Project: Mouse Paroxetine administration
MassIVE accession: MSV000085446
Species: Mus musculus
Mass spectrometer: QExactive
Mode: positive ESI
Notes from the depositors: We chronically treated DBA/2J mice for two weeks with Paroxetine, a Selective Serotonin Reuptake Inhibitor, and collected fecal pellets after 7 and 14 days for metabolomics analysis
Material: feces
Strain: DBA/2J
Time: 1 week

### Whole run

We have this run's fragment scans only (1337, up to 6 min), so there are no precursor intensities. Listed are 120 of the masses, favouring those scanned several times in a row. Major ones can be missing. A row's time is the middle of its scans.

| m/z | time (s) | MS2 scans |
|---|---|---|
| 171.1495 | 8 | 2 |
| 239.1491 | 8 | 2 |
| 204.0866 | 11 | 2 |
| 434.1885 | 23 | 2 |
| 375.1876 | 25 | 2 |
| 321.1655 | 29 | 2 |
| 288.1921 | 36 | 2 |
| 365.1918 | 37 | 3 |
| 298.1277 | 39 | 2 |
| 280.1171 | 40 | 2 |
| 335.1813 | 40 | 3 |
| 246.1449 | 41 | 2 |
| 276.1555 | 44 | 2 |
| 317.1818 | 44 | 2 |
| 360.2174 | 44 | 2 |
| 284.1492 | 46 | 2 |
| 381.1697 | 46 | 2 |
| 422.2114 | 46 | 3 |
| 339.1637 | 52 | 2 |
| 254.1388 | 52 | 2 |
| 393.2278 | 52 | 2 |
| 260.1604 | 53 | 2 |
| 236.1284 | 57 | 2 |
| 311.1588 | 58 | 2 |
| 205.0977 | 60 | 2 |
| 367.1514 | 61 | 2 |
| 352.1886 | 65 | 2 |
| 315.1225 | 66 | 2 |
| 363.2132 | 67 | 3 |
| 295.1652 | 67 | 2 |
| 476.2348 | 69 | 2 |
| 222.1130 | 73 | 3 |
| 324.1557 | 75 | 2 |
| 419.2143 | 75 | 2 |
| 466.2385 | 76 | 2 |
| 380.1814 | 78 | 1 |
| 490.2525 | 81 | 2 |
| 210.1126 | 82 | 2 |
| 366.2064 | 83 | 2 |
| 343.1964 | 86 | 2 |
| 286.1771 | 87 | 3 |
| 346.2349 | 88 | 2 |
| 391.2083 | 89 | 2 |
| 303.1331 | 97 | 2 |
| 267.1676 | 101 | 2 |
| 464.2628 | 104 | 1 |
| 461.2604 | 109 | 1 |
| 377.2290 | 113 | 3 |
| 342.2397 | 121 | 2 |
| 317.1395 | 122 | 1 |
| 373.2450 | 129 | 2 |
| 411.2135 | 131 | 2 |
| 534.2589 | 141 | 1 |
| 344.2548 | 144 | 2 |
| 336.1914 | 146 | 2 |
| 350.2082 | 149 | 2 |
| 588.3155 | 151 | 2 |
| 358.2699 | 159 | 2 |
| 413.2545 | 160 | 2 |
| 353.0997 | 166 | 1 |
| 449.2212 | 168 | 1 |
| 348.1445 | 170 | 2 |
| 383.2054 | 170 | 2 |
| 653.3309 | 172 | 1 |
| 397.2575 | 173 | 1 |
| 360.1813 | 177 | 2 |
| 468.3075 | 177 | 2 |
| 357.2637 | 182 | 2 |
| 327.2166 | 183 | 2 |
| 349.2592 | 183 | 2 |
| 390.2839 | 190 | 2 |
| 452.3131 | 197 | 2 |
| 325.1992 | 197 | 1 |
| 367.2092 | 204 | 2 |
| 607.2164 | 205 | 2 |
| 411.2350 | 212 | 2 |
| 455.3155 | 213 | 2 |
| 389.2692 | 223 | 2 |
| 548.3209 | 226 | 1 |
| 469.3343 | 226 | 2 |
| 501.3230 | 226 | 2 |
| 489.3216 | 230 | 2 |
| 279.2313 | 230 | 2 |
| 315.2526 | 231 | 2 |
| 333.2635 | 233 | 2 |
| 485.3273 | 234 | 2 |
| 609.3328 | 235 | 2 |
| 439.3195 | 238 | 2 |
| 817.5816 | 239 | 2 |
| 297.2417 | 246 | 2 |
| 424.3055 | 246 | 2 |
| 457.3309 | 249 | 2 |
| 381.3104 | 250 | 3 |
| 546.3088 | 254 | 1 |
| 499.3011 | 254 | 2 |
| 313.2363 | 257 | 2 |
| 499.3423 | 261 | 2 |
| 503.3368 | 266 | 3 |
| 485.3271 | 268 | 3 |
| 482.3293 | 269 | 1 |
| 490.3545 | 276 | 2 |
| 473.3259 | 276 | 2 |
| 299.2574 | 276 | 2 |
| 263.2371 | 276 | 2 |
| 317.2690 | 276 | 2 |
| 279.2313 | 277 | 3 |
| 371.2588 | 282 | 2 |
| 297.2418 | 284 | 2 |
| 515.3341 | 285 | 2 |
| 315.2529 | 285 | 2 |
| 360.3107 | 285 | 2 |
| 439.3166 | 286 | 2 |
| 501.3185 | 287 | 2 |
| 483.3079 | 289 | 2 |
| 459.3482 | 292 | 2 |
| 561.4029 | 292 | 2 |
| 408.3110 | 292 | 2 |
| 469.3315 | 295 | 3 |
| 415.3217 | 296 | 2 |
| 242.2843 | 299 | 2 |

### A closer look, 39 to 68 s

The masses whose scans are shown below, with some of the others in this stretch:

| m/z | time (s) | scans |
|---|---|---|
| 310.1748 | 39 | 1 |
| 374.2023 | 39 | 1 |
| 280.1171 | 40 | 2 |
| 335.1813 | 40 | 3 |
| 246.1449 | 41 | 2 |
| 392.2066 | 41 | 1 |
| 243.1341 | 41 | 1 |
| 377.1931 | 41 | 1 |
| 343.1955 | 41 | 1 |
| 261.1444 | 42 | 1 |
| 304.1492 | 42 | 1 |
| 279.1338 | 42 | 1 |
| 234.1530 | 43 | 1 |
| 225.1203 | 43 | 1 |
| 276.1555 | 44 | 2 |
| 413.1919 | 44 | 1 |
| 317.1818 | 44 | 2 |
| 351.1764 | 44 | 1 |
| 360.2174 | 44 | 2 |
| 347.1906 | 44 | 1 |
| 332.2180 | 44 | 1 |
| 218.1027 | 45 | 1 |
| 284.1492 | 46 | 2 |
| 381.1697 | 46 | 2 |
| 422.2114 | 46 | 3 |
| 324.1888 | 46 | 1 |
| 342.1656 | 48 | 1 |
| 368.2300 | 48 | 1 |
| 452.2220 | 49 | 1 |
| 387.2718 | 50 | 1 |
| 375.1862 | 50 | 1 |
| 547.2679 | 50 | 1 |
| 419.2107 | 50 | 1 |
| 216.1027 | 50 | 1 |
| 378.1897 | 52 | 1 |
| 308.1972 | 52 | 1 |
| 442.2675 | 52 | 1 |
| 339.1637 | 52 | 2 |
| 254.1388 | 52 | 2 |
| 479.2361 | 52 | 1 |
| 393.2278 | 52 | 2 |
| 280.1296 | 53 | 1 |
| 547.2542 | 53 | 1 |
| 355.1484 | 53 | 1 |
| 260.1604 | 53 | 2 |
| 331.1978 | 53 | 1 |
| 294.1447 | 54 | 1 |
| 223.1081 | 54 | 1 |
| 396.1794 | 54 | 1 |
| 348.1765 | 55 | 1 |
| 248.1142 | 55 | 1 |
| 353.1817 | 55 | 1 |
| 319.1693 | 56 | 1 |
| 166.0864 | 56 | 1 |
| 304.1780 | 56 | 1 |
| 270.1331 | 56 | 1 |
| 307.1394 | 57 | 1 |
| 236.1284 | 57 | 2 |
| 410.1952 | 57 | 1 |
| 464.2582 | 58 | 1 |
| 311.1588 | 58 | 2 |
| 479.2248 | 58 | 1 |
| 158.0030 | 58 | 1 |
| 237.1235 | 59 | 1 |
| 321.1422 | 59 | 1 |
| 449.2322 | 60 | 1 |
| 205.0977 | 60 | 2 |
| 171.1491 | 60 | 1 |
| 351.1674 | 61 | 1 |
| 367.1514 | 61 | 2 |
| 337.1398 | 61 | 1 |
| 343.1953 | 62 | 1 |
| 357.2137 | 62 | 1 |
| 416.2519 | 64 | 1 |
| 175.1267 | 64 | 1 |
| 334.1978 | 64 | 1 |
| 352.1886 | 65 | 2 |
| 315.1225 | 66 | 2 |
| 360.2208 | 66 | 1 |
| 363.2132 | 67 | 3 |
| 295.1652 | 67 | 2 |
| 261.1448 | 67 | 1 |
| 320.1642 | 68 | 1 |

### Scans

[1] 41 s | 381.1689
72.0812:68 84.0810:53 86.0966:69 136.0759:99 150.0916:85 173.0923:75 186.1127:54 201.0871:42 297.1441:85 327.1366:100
Losses from the precursor: 3 H2O to 327.1366. Small ions: 86.0966 C5H12N+, 84.0810 C5H10N+, 72.0812 C4H10N+. Formula candidates: C15H29N2O7S+, score 0.18. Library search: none.

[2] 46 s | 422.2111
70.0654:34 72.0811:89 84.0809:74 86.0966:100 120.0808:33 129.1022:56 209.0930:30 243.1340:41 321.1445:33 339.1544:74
Best ion formula, uncertain: C17H32N3O9+. The call may need more than this one scan. (p = 0.56).
Annotated peaks: 70.0654 C4H8N+ | 72.0811 C4H10N+ | 84.0809 C5H10N+ | 86.0966 C5H12N+ | 209.0930 C10H13N2O3+ | 243.1340 C11H19N2O4+ | 321.1445 C16H21N2O5+ | 339.1544 C16H23N2O6+

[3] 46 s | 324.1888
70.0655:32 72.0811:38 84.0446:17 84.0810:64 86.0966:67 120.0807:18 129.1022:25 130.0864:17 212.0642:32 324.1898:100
Best ion formula, uncertain: C14H27N3NaO4+. (p = 0.57).
Annotated peaks: 70.0655 C4H8N+ | 72.0811 C4H10N+ | 84.0446 C4H6NO+ | 84.0810 C5H10N+ | 86.0966 C5H12N+ | 130.0864 C6H12NO2+ | 212.0642 C6H11N3NaO4+ | 324.1898 precursor

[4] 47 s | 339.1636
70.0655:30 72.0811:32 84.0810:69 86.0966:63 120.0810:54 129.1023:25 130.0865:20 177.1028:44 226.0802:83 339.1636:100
C13H24N4NaO5+; most likely C13H24N4O5 as [M+Na]+. No structure assigned. A better scan would help confirm this. (p = 0.72).
Annotated peaks: 70.0655 C4H8N+ | 72.0811 C4H10N+ | 84.0810 C5H10N+ | 86.0966 C5H12N+ | 130.0865 C6H12NO2+ | 177.1028 C10H13N2O+ | 226.0802 C7H13N3NaO4+ | 339.1636 precursor

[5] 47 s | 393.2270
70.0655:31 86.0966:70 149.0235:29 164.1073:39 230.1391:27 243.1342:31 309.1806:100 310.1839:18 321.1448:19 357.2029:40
Small ions: 86.0966 C5H12N+, 70.0655 C4H8N+. Formula: undetermined. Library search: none.

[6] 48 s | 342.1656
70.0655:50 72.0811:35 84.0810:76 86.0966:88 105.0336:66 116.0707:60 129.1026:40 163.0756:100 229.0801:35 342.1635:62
Best ion formula, uncertain: C13H25N3NaO6+. Another ion of the same compound would help confirm this. (p = 0.82).
Annotated peaks: 70.0655 C4H8N+ | 72.0811 C4H10N+ | 84.0810 C5H10N+ | 86.0966 C5H12N+ | 105.0336 C7H5O+ | 116.0707 C5H10NO2+ | 163.0756 C10H11O2+ | 229.0801 C7H14N2NaO5+ | 342.1635 precursor

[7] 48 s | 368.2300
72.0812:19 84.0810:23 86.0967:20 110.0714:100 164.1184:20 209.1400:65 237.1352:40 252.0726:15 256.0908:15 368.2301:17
C17H30N5O4+; most likely C17H29N5O4 as [M+H]+. No structure assigned. (p = 0.96).
Ranked candidates for C17H29N5O4 [M+H]+: CCC(C)C(NC(=O)C(NC(=O)C(N)Cc1cnc[nH]1)C(C)C)C(=O)O (17%) | CC(C)CC(NC(=O)C(NC(=O)C(N)Cc1cnc[nH]1)C(C)C)C(=O)O (6%) | other (77%)
Annotated peaks: 72.0812 C4H10N+ | 84.0810 C5H10N+ | 86.0967 C5H12N+ | 110.0714 C5H8N3+ | 164.1184 C9H14N3+ | 209.1400 C10H17N4O+ | 237.1352 C11H17N4O2+ | 368.2301 precursor

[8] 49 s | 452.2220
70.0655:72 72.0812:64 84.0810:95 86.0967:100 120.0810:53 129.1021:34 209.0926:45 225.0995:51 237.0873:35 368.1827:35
Small ions: 86.0967 C5H12N+, 84.0810 C5H10N+, 72.0812 C4H10N+, 70.0655 C4H8N+. Formula: undetermined. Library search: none.

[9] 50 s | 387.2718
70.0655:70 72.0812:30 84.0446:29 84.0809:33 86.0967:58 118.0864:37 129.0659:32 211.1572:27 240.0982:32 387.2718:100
[M+H]+ of C17H34N6O4; a weak lead is isoleucylvalylarginine, CCC(C)C(N)C(=O)NC(C(=O)NC(CCCN=C(N)N)C(=O)O)C(C)C or something close to it. (p = 0.51). Class: Polypeptides.
Annotated peaks: 70.0655 C4H8N+ | 72.0812 C4H10N+ | 84.0446 C4H6NO+ | 84.0809 C5H10N+ | 86.0967 C5H12N+ | 118.0864 C5H12NO2+ | 129.0659 C5H9N2O2+ | 387.2718 precursor

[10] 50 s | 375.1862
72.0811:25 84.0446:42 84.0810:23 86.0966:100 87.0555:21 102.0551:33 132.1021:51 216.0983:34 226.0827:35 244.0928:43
[M+H]+ of C15H26N4O7; a weak lead is Asn-Glu-Ile, CCC(C)C(NC(=O)C(CCC(=O)O)NC(=O)C(N)CC(N)=O)C(=O)O or something close to it. (p = 0.52). Class: Polypeptides.
Ranked candidates for C15H26N4O7 [M+H]+: Asn-Glu-Ile, CCC(C)C(NC(=O)C(CCC(=O)O)NC(=O)C(N)CC(N)=O)C(=O)O (34%) | Asn-Glu-Leu, CC(C)CC(NC(=O)C(CCC(=O)O)NC(=O)C(N)CC(N)=O)C(=O)O (3%) | other (63%)
Annotated peaks: 72.0811 C4H10N+ | 84.0446 C4H6NO+ | 84.0810 C5H10N+ | 86.0966 C5H12N+ | 87.0555 C3H7N2O+ | 102.0551 C4H8NO2+ | 132.1021 C6H14NO2+ | 216.0983 C8H14N3O4+ | 226.0827 C9H12N3O4+ | 244.0928 C9H14N3O5+

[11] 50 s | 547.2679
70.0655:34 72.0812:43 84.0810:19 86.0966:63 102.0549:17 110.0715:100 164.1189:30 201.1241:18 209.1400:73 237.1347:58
Small ions: 102.0549 C4H8NO2+, 86.0966 C5H12N+, 84.0810 C5H10N+, 72.0812 C4H10N+, 70.0655 C4H8N+. Formula: undetermined. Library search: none.

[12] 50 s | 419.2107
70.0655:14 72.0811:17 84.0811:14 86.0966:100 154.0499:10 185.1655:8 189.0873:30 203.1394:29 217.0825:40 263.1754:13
Best ion formula, uncertain: C17H31N4O8+. A better scan would help confirm this. (p = 0.74).
Annotated peaks: 70.0655 C4H8N+ | 72.0811 C4H10N+ | 84.0811 C5H10N+ | 86.0966 C5H12N+ | 154.0499 C7H8NO3+ | 185.1655 C10H21N2O+ | 189.0873 C7H13N2O4+ | 203.1394 C9H19N2O3+ | 217.0825 C8H13N2O5+ | 263.1754 C15H23N2O2+

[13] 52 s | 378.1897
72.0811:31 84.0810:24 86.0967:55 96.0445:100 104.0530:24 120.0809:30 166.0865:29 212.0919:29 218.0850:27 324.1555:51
Small ions: 86.0967 C5H12N+, 84.0810 C5H10N+, 72.0811 C4H10N+. Formula: undetermined. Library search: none.

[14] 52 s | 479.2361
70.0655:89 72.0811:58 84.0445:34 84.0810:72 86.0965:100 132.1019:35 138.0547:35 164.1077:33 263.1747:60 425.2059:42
Losses from the precursor: 3 H2O to 425.2059. Small ions: 86.0965 C5H12N+, 84.0810 C5H10N+, 84.0445 C4H6NO+, 72.0811 C4H10N+, 70.0655 C4H8N+. Formula: undetermined. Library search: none.

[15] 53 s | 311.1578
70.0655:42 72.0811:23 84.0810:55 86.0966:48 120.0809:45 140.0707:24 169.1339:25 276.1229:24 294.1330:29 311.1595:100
C15H23N2O5+; most likely C15H22N2O5 as [M+H]+. No structure assigned. (p = 0.70).
Annotated peaks: 70.0655 C4H8N+ | 72.0811 C4H10N+ | 84.0810 C5H10N+ | 86.0966 C5H12N+ | 140.0707 C7H10NO2+ | 169.1339 C9H17N2O+ | 276.1229 C15H18NO4+ | 294.1330 C15H20NO5+ | 311.1595 precursor

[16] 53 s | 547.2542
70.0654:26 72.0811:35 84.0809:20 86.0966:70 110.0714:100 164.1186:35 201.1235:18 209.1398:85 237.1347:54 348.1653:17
C25H35N6O8+; most likely C25H34N6O8 as [M+H]+. No structure assigned. A better scan would help confirm this. (p = 0.79).
Ranked candidates for C25H34N6O8 [M+H]+: CC(C)C(NC(=O)C(N)Cc1cnc[nH]1)C(=O)NC(CCC(=O)O)C(=O)NC(Cc1ccc(O)cc1)C(=O)O (in silico) (11%) | other (89%)
Annotated peaks: 70.0654 C4H8N+ | 72.0811 C4H10N+ | 84.0809 C5H10N+ | 86.0966 C5H12N+ | 110.0714 C5H8N3+ | 164.1186 C9H14N3+ | 201.1235 C9H17N2O3+

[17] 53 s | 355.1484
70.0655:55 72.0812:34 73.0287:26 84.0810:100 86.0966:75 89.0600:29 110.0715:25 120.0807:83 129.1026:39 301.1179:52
Losses from the precursor: 3 H2O to 301.1179. Small ions: 89.0600 C4H9O2+, 86.0966 C5H12N+, 84.0810 C5H10N+, 73.0287 C3H5O2+, 72.0812 C4H10N+, 70.0655 C4H8N+. Formula candidates: C16H23N2O7+, score 0.41. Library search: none.

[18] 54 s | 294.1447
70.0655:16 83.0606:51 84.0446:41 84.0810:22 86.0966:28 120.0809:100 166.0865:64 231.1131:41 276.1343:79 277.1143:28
[M+H]+ of C14H19N3O4; a weak lead is Gln-Phe, NC(=O)CCC(N)C(=O)NC(Cc1ccccc1)C(=O)O or something close to it. (p = 0.67). Class: Carboxylic acids and derivatives.
Annotated peaks: 70.0655 C4H8N+ | 83.0606 C4H7N2+ | 84.0446 C4H6NO+ | 84.0810 C5H10N+ | 86.0966 C5H12N+ | 166.0865 C9H12NO2+ | 231.1131 C13H15N2O2+ | 276.1343 C14H18N3O3+

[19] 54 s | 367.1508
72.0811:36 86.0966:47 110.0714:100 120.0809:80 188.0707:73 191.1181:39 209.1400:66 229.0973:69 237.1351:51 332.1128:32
C17H23N2O7+; most likely C17H22N2O7 as [M+H]+. No structure assigned. A better scan would help confirm this. (p = 0.89).
Ranked candidates for C17H22N2O7 [M+H]+: 1-beta-D-Glucopyranosyl-L-tryptophan, NC(Cc1cn(C2OC(CO)C(O)C(O)C2O)c2ccccc12)C(=O)O (7%) | Tryptophan 2-C-mannoside, NC(Cc1c(C2OC(CO)C(O)C(O)C2O)[nH]c2ccccc12)C(=O)O (5%) | other (88%)
Annotated peaks: 72.0811 C4H10N+ | 86.0966 C5H12N+ | 188.0707 C11H10NO2+ | 191.1181 C11H15N2O+ | 229.0973 C13H13N2O2+ | 332.1128 C17H18NO6+

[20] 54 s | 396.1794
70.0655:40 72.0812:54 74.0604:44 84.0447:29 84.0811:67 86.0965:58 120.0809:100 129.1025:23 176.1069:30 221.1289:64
Small ions: 86.0965 C5H12N+, 84.0811 C5H10N+, 84.0447 C4H6NO+, 74.0604 C3H8NO+, 72.0812 C4H10N+, 70.0655 C4H8N+. Formula: undetermined. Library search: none.

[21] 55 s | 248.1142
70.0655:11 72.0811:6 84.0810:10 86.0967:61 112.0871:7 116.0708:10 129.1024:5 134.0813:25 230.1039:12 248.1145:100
C11H14N5O2+; most likely C11H13N5O2 as [M+H]+. No structure assigned.

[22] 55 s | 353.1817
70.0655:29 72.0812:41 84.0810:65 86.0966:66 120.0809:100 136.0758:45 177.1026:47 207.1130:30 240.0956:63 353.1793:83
Formula candidates: C16H25N4O5+, score 0.63. The first would be C16H24N4O5 as [M+H]+. Under C16H25N4O5+: peaks explained: 207.1130 C11H15N2O2+, 177.1026 C10H13N2O+, 136.0758 C8H10NO+, 86.0966 C5H12N+, 84.0810 C5H10N+, 72.0812 C4H10N+, 70.0655 C4H8N+. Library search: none.

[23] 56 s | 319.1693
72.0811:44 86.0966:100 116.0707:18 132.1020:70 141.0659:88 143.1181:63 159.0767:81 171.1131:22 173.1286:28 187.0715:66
Best ion formula, uncertain: C13H24N3O6+. The selected precursor is its M+1 isotope peak. (p = 0.67)

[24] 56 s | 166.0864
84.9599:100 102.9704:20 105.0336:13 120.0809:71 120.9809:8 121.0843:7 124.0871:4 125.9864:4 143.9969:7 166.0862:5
Ion formula C9H12NO2+; adduct and structure open. Possibly formed in the source. Much of the strong signal is not assigned to this ion.

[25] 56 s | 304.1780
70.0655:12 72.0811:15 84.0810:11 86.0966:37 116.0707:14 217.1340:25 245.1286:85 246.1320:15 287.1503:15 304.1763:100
[M+H]+ of C15H21N5O2; probably N=C(N)NCCCC1NC(=O)C(Cc2ccccc2)NC1=O or a near isomer. (p = 0.73). Class: Carboxylic acids and derivatives.
Annotated peaks: 70.0655 C4H8N+ | 72.0811 C4H10N+ | 84.0810 C5H10N+ | 86.0966 C5H12N+ | 116.0707 C5H10NO2+ | 217.1340 C13H17N2O+ | 245.1286 C14H17N2O2+ | 287.1503 C15H19N4O2+ | 304.1763 precursor

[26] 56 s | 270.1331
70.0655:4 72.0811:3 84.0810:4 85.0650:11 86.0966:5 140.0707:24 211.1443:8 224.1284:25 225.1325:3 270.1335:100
Best ion formula, uncertain: C13H20NO5+. A better scan would help confirm this. (p = 0.76).
Annotated peaks: 70.0655 C4H8N+ | 72.0811 C4H10N+ | 84.0810 C5H10N+ | 85.0650 C5H9O+ | 86.0966 C5H12N+ | 140.0707 C7H10NO2+ | 224.1284 C12H18NO3+ | 270.1335 precursor

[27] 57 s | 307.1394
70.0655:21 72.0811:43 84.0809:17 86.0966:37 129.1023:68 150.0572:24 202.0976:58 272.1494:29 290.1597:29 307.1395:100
Small ions: 86.0966 C5H12N+, 84.0809 C5H10N+, 72.0811 C4H10N+, 70.0655 C4H8N+. Formula candidates: C14H19N4O4+, score 0.19. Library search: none.

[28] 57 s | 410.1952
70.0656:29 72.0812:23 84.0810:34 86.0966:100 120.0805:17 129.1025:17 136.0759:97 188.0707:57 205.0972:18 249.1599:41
Small ions: 86.0966 C5H12N+, 84.0810 C5H10N+, 72.0812 C4H10N+, 70.0656 C4H8N+. Formula: undetermined. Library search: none.

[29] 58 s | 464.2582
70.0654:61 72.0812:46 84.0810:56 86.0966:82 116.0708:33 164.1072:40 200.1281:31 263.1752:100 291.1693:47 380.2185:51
Small ions: 116.0708 C5H10NO2+, 86.0966 C5H12N+, 84.0810 C5H10N+, 72.0812 C4H10N+, 70.0654 C4H8N+. Formula candidates: C24H38N3O4S+, score 0.10. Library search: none.

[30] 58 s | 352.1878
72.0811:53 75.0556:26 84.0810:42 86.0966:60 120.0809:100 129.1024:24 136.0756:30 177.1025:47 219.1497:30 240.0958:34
C17H26N3O5+; most likely C17H25N3O5 as [M+H]+. No structure assigned. A better scan would help confirm this. (p = 0.89).
Annotated peaks: 72.0811 C4H10N+ | 75.0556 C2H7N2O+ | 84.0810 C5H10N+ | 86.0966 C5H12N+ | 136.0756 C8H10NO+ | 177.1025 C10H13N2O+ | 219.1497 C13H19N2O+

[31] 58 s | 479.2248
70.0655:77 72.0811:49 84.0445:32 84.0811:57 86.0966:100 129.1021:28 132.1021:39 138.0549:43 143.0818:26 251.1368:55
Small ions: 86.0966 C5H12N+, 84.0811 C5H10N+, 84.0445 C4H6NO+, 72.0811 C4H10N+, 70.0655 C4H8N+. Formula: undetermined. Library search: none.

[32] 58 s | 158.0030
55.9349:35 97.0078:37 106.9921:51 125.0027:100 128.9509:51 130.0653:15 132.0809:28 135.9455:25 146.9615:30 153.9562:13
Formula: undetermined. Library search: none.

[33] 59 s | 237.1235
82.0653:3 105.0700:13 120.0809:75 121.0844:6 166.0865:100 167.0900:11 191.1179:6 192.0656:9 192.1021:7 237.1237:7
C12H17N2O3+; most likely C12H16N2O3 as [M+H]+. No structure assigned. (p = 0.92). Class: Carboxylic acids and derivatives. A better scan would help confirm this.
Ranked candidates for C12H16N2O3 [M+H]+: Ala-phe, CC(N)C(=O)NC(Cc1ccccc1)C(=O)O (23%) | beta-Ala-Phe, NCCC(=O)NC(Cc1ccccc1)C(=O)O (5%) | other (72%)
Annotated peaks: 105.0700 C8H9+ | 166.0865 C9H12NO2+ | 191.1179 C11H15N2O+ | 192.0656 C10H10NO3+ | 192.1021 C11H14NO2+ | 237.1237 precursor

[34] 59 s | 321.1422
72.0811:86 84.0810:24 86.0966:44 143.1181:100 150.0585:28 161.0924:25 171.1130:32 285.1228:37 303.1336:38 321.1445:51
Best ion formula, uncertain: C16H21N2O5+. (p = 0.74).
Annotated peaks: 72.0811 C4H10N+ | 84.0810 C5H10N+ | 86.0966 C5H12N+ | 143.1181 C7H15N2O+ | 161.0924 C6H13N2O3+ | 171.1130 C8H15N2O2+ | 285.1228 C16H17N2O3+ | 303.1336 C16H19N2O4+ | 321.1445 precursor

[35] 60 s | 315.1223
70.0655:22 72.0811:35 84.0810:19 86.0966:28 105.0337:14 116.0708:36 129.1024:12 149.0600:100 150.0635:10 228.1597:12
Small ions: 116.0708 C5H10NO2+, 86.0966 C5H12N+, 84.0810 C5H10N+, 72.0811 C4H10N+, 70.0655 C4H8N+. Formula: undetermined. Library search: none.

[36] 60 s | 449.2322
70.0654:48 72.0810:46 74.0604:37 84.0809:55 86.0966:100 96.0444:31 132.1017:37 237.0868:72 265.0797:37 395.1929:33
Small ions: 86.0966 C5H12N+, 84.0809 C5H10N+, 74.0604 C3H8NO+, 72.0810 C4H10N+, 70.0654 C4H8N+. Formula: undetermined. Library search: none.

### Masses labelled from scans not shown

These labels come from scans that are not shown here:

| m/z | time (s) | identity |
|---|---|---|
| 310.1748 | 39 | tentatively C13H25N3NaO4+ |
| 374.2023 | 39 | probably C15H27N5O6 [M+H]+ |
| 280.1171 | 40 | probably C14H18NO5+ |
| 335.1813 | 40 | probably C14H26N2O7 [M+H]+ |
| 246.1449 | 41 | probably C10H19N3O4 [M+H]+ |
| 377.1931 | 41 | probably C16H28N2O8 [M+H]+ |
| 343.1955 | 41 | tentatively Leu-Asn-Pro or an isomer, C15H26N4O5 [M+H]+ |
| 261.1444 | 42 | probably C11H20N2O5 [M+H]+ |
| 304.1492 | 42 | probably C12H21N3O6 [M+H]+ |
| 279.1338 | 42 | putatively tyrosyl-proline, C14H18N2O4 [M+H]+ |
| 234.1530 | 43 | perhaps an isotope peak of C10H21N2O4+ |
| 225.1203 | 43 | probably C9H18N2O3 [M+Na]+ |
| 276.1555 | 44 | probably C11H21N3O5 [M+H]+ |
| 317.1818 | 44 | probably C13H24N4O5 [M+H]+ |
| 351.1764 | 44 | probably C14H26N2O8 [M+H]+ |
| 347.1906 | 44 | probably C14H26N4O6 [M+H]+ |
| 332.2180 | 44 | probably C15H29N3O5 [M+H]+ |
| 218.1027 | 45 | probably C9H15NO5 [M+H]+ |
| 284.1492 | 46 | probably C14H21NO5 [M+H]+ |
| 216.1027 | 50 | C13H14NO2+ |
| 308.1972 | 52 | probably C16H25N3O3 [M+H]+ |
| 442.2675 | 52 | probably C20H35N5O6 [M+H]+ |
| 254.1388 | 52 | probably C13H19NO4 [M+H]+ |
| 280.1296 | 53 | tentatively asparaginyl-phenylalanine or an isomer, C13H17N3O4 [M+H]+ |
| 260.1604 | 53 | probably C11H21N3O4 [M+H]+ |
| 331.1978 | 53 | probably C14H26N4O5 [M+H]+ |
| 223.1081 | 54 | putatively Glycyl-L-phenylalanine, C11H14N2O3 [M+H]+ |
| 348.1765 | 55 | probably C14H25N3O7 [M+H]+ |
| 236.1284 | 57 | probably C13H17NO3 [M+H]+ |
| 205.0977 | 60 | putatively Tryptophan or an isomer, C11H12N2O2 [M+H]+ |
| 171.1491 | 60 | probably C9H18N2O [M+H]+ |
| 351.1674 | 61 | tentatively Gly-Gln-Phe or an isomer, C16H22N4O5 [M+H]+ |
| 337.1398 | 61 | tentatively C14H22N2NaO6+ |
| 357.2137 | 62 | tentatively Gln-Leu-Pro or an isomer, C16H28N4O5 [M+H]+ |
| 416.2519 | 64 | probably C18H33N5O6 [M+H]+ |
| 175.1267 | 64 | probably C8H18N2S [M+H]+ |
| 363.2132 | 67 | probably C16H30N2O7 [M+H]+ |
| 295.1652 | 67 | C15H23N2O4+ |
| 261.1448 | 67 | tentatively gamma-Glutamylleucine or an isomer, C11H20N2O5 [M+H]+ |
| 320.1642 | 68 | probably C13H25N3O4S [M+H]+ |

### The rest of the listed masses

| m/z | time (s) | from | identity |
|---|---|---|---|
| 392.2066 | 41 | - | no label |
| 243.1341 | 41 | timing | probably [M+H-H2O]+ of the molecule that gives 261.1444 (C11H20N2O5) |
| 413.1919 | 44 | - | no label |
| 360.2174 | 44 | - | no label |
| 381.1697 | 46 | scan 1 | no label |
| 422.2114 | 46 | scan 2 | tentatively C17H32N3O9+ |
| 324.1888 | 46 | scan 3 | tentatively C14H27N3NaO4+ |
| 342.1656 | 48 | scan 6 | tentatively C13H25N3NaO6+ |
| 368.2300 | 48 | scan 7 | probably C17H29N5O4 [M+H]+ |
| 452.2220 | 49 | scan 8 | no label |
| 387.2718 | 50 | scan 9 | tentatively isoleucylvalylarginine or an isomer, C17H34N6O4 [M+H]+ |
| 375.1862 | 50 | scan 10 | tentatively Asn-Glu-Ile or an isomer, C15H26N4O7 [M+H]+ |
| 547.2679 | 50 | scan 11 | no label |
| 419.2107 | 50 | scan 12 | tentatively C17H31N4O8+ |
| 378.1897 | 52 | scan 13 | no label |
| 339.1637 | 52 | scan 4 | probably C13H24N4O5 [M+Na]+ |
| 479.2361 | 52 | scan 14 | no label |
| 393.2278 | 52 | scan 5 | no label |
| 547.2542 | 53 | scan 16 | probably C25H34N6O8 [M+H]+ |
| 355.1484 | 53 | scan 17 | no label |
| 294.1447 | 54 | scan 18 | tentatively Gln-Phe or an isomer, C14H19N3O4 [M+H]+ |
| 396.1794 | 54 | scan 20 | no label |
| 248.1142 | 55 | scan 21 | probably C11H13N5O2 [M+H]+ |
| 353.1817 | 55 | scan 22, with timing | probably [M+Na]+ of the molecule that gives 331.1978 (C14H26N4O5) |
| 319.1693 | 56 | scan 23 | perhaps an isotope peak of C13H24N3O6+ |
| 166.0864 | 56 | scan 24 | probably C9H12NO2+ (the spectrum may be mixed) |
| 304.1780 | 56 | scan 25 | likely N=C(N)NCCCC1NC(=O)C(Cc2ccccc2)NC1=O or an isomer, C15H21N5O2 [M+H]+ |
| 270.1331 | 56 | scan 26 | tentatively C13H20NO5+ |
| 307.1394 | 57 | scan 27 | no label |
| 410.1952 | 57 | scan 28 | no label |
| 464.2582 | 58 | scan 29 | no label |
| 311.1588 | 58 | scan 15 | probably C15H22N2O5 [M+H]+ |
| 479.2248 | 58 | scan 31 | no label |
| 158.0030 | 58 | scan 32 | no label |
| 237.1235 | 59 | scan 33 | probably C12H16N2O3 [M+H]+ |
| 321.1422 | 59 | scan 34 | tentatively C16H21N2O5+ |
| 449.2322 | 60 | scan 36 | no label |
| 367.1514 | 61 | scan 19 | probably C17H22N2O7 [M+H]+ |
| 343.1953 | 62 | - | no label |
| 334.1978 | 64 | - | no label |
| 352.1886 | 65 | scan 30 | probably C17H25N3O5 [M+H]+ |
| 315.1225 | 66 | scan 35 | no label |
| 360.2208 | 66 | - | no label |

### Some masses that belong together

- At 42 s, 2 masses probably come from one molecule, C11H20N2O5: 261.1444 [M+H]+ and 243.1341 [M+H-H2O]+.
- At 53 s, 2 masses probably come from one molecule, C14H26N4O5: 331.1978 [M+H]+ and 353.1817 [M+Na]+.